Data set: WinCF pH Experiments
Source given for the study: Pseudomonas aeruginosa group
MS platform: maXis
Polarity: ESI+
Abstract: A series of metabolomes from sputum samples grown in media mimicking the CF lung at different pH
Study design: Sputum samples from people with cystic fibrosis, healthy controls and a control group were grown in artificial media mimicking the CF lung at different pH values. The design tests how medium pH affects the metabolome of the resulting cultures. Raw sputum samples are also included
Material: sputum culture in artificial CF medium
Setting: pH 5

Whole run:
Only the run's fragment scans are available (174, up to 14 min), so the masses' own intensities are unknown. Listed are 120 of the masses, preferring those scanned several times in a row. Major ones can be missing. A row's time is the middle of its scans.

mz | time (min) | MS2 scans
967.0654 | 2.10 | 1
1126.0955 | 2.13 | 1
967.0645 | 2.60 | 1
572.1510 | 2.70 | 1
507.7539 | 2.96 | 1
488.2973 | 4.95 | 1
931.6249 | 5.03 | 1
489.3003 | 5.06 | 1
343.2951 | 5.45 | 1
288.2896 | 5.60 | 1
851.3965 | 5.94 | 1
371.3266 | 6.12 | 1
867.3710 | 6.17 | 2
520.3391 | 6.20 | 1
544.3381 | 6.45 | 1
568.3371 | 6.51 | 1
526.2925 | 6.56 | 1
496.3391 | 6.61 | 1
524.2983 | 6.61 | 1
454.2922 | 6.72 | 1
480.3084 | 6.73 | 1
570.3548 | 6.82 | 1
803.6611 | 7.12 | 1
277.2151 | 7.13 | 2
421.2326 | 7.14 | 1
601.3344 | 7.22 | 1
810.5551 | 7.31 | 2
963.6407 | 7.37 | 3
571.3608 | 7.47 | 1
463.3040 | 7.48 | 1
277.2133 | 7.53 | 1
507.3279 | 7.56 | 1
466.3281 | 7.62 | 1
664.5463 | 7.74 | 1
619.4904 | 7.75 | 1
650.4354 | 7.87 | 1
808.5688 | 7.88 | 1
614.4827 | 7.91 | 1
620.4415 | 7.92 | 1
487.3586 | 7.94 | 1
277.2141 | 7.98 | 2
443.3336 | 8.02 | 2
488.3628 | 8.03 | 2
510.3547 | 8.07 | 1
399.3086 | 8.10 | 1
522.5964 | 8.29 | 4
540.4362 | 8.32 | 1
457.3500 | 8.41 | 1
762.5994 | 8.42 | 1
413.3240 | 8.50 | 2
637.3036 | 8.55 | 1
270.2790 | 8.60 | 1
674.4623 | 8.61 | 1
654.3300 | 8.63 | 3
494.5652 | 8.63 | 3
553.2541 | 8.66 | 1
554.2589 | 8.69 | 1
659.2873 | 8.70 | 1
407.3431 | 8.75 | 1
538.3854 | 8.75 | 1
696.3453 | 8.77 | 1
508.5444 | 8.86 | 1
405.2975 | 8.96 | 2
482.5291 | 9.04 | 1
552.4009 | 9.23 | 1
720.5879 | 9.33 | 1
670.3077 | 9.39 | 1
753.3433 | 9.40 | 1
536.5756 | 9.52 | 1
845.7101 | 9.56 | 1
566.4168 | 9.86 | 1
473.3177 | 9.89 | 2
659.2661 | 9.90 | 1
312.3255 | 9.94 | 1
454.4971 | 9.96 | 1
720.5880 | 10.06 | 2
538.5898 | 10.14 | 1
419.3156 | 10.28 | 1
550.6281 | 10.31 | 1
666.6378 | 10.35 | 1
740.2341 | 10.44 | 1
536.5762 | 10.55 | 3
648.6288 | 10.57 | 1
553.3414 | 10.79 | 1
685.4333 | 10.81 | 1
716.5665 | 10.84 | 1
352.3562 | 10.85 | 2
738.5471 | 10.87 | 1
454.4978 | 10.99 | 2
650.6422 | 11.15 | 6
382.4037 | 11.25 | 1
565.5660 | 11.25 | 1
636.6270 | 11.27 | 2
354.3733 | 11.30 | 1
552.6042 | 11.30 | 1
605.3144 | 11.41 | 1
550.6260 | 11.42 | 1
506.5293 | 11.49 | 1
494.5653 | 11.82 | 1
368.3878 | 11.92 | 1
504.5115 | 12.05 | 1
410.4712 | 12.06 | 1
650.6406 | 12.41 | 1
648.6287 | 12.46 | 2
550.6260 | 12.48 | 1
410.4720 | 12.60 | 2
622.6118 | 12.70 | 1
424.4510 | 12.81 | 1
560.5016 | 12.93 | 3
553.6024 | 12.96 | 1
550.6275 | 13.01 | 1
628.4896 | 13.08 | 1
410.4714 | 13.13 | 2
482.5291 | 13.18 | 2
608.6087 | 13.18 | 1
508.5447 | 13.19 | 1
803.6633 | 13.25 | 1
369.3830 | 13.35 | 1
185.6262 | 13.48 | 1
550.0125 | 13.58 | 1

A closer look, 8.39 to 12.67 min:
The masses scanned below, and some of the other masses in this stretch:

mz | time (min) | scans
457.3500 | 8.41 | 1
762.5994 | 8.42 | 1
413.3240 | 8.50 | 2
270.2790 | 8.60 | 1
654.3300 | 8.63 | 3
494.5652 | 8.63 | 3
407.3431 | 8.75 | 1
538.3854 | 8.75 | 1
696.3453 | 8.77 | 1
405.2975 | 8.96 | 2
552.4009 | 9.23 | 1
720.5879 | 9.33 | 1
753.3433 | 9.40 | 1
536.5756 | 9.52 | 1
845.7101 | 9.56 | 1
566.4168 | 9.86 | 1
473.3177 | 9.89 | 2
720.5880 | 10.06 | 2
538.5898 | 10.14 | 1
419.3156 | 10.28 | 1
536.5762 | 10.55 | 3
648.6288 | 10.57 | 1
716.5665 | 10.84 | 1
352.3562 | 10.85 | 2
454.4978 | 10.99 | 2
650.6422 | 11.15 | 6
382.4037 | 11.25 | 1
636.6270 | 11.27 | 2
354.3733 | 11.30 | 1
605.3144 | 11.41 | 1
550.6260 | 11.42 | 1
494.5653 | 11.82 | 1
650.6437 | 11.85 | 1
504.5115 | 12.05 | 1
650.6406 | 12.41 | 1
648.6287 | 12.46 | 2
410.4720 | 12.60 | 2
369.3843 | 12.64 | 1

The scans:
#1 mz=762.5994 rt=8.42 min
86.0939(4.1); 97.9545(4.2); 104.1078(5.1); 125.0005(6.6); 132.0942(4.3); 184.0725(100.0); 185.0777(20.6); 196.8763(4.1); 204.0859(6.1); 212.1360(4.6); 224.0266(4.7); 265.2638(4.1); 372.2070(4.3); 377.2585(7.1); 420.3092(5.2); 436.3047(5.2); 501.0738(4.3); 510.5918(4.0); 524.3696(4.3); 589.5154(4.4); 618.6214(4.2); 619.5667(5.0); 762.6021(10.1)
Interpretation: Level 3: PC 34:0 | C42H84NO8P | [M+H]+.
Peaks: 104.1078 C5H14NO+ | 125.0005 C2H6O4P+ | 184.0725 C5H15NO4P+ | 204.0859 C8H14NO5+ | 524.3696 C26H55NO7P+ | 618.6214 C41H80NO2+ (loss of CH5O6P) | 619.5667 C40H75O4+ | 762.6021 precursor

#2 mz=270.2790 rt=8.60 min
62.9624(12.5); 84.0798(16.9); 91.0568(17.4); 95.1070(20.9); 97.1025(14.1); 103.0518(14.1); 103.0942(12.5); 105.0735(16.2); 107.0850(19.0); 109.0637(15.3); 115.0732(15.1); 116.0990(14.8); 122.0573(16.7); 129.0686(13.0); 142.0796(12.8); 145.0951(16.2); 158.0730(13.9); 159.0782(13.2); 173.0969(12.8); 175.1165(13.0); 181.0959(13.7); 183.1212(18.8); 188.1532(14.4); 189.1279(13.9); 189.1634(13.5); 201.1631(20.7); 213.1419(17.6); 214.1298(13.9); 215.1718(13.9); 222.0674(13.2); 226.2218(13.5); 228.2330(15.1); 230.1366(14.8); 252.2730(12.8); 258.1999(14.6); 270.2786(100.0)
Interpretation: Best ion formula, uncertain: C17H36NO+. Some main peaks are unassigned, so the spectrum may be mixed.

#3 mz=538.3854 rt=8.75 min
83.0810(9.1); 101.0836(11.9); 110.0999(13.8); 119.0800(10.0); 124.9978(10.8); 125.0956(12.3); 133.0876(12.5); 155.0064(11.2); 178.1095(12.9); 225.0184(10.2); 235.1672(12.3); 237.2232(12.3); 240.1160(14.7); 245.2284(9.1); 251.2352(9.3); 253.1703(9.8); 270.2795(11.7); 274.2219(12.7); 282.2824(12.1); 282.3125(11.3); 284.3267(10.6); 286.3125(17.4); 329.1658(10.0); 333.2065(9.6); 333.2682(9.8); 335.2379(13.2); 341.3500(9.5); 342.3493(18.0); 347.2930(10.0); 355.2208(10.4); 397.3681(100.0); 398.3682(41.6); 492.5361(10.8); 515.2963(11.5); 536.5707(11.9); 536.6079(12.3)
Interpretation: Level 3: LPE 22:0 | C27H56NO7P | [M+H]+. The spectrum gives chain length, not branching or attachment site.
Peaks: 125.0956 C8H13O+ | 251.2352 C17H31O+ | 270.2795 C17H36NO+ | 397.3681 C25H49O3+ (loss of C2H8NO4P)

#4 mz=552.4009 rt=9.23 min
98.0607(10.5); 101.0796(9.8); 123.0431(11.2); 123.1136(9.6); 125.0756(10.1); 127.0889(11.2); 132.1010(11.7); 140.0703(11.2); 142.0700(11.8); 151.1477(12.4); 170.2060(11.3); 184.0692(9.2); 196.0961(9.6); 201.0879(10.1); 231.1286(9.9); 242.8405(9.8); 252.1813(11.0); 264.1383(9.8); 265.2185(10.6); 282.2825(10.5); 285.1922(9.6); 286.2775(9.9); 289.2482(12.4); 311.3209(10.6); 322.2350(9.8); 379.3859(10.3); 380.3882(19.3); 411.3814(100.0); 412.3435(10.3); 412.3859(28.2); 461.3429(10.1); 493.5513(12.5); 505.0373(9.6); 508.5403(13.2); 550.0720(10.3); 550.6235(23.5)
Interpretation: Best ion formula, uncertain: C28H59NO7P+. Estimated probability 0.78.
Peaks: 98.0607 C5H8NO+ | 123.0431 C7H7O2+ | 132.1010 C6H14NO2+ | 140.0703 C7H10NO2+ | 151.1477 C11H19+ | 196.0961 C10H14NO3+ | 201.0879 C6H18O5P+ | 380.3882 C25H50NO+ (loss of C3H9O6P) | 411.3814 C26H51O3+ (loss of C2H8NO4P) | 412.3435 C24H46NO4+

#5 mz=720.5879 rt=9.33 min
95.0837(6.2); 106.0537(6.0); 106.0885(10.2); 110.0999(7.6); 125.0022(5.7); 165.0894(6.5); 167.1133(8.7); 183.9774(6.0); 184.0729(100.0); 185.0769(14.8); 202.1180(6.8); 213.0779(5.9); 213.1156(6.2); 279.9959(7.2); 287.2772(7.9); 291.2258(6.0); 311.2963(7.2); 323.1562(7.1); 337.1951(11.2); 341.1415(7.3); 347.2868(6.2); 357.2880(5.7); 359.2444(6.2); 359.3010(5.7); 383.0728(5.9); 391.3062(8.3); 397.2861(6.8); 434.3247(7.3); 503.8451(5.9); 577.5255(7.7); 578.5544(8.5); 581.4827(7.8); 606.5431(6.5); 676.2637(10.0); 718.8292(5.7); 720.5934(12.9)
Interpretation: [M+H]+ of PC O-32:0, C40H82NO7P (rule-based lipid annotation).
Peaks: 184.0729 C5H15NO4P+ | 606.5431 C38H72NO4+ | 720.5934 precursor

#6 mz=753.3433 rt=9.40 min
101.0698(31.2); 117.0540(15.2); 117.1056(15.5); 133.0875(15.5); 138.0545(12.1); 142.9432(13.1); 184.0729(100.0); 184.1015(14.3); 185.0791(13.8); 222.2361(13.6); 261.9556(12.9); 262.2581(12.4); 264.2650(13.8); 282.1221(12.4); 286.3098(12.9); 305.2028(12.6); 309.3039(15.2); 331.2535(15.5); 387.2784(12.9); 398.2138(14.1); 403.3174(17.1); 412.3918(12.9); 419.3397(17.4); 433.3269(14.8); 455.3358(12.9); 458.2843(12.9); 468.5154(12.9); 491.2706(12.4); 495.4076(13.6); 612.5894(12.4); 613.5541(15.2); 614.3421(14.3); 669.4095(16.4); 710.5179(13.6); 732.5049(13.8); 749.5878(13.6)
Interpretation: Fragments with one fitting formula: 117.0540 C5H9O3+, 101.0698 C4H9N2O+.

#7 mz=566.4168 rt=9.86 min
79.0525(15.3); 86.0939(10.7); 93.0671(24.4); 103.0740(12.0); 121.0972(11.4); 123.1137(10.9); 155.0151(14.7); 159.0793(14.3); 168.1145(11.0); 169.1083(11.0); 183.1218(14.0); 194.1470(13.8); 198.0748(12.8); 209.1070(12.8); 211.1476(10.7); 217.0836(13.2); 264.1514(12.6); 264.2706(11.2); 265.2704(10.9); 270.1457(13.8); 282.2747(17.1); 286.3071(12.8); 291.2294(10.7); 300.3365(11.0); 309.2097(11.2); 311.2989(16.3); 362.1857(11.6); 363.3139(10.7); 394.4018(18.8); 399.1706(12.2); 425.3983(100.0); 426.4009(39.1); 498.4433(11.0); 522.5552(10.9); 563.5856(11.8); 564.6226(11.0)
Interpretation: Fragments are those of a lysophosphatidylethanolamine. Mass fits LPE 24:0, C29H60NO7P, as [M+H]+.
Peaks: 159.0793 C11H11O+ | 198.0748 C9H12NO4+ | 211.1476 C16H19+ | 217.0836 C6H18O6P+ | 270.1457 C10H25NO5P+ | 394.4018 C26H52NO+ (loss of C3H9O6P) | 425.3983 C27H53O3+ (loss of C2H8NO4P)

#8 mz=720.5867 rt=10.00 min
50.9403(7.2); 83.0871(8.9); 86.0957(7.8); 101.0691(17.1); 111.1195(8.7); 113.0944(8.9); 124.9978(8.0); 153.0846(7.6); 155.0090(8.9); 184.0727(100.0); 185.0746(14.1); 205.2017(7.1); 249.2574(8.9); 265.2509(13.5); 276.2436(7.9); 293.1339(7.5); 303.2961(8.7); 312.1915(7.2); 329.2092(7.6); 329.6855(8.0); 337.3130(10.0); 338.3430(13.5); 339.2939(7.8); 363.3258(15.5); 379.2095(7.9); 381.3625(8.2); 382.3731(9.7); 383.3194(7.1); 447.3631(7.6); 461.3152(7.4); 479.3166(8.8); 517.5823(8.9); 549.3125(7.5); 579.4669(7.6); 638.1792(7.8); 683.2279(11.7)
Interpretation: ether phosphatidylcholine; PC O-32:0; C40H82NO7P; [M+H]+.
Peaks: 86.0957 C5H12N+ | 184.0727 C5H15NO4P+ | 249.2574 C18H33+ | 265.2509 C18H33O+ | 312.1915 C13H31NO5P+ | 338.3430 C22H44NO+ | 363.3258 C24H43O2+

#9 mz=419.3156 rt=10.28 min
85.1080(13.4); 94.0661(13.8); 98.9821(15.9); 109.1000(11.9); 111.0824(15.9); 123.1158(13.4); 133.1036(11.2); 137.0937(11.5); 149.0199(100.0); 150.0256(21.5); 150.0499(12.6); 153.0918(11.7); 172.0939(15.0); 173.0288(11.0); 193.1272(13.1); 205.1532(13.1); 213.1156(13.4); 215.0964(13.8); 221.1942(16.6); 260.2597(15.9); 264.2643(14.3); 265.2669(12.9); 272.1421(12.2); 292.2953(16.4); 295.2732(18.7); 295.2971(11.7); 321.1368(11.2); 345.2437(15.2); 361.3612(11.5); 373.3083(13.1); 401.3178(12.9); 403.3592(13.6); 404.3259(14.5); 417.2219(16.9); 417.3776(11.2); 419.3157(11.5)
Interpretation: Best ion formula, uncertain: C26H43O4+. Some main peaks are unassigned, so the spectrum may be mixed.

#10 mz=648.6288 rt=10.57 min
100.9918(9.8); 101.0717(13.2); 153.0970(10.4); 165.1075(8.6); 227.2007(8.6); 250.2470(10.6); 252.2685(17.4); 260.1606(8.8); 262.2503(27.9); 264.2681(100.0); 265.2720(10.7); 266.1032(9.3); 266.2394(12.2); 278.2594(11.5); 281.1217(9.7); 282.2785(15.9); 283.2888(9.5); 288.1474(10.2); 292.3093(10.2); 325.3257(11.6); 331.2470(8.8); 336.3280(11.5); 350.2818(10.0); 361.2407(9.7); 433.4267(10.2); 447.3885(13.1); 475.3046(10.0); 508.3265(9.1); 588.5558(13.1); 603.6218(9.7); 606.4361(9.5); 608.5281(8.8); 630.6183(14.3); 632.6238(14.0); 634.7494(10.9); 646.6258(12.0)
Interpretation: The fragments point to ceramide: Cer 18:1;O2/24:1, C42H81NO3, [M+H]+.
Peaks: 227.2007 C14H27O2+ | 252.2685 C17H34N+ | 264.2681 C18H34N+ | 282.2785 C18H36NO+ | 630.6183 C42H80NO2+ (loss of H2O)

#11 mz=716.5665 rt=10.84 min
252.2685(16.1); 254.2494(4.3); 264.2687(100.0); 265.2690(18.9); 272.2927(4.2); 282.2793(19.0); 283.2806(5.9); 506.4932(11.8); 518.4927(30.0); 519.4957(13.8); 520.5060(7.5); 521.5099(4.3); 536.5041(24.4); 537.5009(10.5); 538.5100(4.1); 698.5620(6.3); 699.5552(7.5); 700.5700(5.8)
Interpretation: C40H78NO9+; most likely C40H77NO9 as [M+H]+. No structure assigned. Estimated probability 0.98. Likely class: Sphingolipids.
Peaks: 252.2685 C17H34N+ | 264.2687 C18H34N+ | 272.2927 C17H38NO+ | 282.2793 C18H36NO+ | 506.4932 C33H64NO2+ | 518.4927 C34H64NO2+ (loss of C6H14O7) | 520.5060 C34H66NO2+ (loss of C6H12O7) | 521.5099 C38H65+ | 536.5041 C34H66NO3+ (loss of C6H12O6) | 537.5009 C38H65O+

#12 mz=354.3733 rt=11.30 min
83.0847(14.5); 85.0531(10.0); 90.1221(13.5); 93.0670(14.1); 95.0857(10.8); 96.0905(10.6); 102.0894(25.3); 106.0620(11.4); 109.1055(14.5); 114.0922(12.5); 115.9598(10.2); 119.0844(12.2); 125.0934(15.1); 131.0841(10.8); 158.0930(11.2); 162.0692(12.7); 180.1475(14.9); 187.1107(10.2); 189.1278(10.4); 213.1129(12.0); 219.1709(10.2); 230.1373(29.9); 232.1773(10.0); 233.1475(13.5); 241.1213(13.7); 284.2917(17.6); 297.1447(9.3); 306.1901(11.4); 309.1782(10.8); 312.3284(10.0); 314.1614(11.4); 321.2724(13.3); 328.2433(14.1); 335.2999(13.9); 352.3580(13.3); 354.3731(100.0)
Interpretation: Best ion formula, uncertain: C23H48NO+. The call may need more than this one scan. Some main peaks are unassigned, so the spectrum may be mixed.

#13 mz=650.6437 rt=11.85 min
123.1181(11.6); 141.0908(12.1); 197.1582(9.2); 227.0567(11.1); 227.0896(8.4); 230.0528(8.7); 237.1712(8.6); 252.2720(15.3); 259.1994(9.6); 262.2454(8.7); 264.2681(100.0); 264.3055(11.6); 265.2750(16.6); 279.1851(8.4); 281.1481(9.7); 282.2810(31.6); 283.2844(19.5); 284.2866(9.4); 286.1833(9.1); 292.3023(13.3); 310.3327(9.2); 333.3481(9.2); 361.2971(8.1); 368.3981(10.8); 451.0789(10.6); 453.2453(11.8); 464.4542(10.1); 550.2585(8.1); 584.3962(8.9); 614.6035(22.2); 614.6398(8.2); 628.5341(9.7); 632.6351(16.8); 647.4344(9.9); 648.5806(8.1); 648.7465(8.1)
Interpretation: The fragments point to ceramide: Cer 18:1;O2/24:0, C42H83NO3, [M+H]+.
Peaks: 141.0908 C8H13O2+ | 264.2681 C18H34N+ | 632.6351 C42H82NO2+ (loss of H2O)

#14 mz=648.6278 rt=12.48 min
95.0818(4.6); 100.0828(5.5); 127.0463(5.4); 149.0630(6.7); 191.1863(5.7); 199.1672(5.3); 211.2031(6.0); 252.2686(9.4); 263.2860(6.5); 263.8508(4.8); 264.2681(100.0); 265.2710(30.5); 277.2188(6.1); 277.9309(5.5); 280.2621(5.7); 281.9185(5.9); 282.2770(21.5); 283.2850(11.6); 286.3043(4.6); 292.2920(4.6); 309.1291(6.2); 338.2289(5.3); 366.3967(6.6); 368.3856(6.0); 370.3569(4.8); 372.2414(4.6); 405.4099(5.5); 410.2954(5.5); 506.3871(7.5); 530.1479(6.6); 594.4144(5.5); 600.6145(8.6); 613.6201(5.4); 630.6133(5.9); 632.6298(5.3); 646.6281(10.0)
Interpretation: Lipid: Cer 18:1;O2/24:1 (C42H81NO3, [M+H]+). Double-bond positions are not determined.
Peaks: 252.2686 C17H34N+ | 264.2681 C18H34N+ | 280.2621 C18H34NO+ | 282.2770 C18H36NO+ | 405.4099 C28H53O+

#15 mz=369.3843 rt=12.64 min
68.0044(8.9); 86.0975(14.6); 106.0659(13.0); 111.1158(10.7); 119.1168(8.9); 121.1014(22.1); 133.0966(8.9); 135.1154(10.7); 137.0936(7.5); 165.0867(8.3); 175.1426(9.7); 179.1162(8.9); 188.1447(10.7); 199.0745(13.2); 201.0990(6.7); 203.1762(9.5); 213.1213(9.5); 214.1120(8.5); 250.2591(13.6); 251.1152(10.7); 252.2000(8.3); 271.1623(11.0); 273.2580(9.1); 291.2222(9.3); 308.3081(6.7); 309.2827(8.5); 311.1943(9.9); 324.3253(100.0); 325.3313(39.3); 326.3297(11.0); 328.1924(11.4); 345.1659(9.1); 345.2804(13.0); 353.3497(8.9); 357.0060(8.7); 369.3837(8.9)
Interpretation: C23H49N2O+; most likely C23H48N2O as [M+H]+. No structure assigned.

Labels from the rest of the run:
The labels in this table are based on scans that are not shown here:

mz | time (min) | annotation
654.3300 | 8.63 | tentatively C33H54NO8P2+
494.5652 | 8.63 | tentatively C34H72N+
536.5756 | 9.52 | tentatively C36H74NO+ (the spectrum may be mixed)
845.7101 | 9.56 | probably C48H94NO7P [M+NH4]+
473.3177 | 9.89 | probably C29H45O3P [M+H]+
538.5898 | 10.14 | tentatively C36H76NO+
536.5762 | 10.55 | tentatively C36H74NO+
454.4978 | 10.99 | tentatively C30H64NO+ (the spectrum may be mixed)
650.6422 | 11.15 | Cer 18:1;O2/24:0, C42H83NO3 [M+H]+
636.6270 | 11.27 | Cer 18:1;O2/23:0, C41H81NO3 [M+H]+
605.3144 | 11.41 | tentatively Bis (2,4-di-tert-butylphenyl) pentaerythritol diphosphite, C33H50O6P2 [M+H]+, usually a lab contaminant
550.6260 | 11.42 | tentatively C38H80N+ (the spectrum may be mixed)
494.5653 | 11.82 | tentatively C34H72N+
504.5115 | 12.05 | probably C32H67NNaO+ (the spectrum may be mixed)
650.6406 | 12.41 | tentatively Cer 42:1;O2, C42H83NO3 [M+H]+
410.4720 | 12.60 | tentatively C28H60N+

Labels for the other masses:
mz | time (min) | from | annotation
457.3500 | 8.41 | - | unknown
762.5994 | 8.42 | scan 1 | PC 34:0, C42H84NO8P [M+H]+
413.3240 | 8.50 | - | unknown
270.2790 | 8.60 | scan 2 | tentatively C17H36NO+ (the spectrum may be mixed)
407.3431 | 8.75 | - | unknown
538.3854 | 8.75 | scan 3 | LPE 22:0, C27H56NO7P [M+H]+
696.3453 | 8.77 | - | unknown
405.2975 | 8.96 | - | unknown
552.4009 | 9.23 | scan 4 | tentatively C28H59NO7P+
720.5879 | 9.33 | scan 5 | PC O-32:0, C40H82NO7P [M+H]+
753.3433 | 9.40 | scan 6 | unknown
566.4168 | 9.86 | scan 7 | LPE 24:0, C29H60NO7P [M+H]+
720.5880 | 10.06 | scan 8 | PC O-32:0, C40H82NO7P [M+H]+
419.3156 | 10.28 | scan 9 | tentatively C26H43O4+ (the spectrum may be mixed)
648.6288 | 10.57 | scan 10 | Cer 18:1;O2/24:1, C42H81NO3 [M+H]+
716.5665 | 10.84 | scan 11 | probably C40H77NO9 [M+H]+
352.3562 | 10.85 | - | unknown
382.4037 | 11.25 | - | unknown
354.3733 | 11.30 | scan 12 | tentatively C23H48NO+ (the spectrum may be mixed)
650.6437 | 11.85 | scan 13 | Cer 18:1;O2/24:0, C42H83NO3 [M+H]+
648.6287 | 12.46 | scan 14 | Cer 18:1;O2/24:1, C42H81NO3 [M+H]+
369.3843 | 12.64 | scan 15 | probably C23H48N2O [M+H]+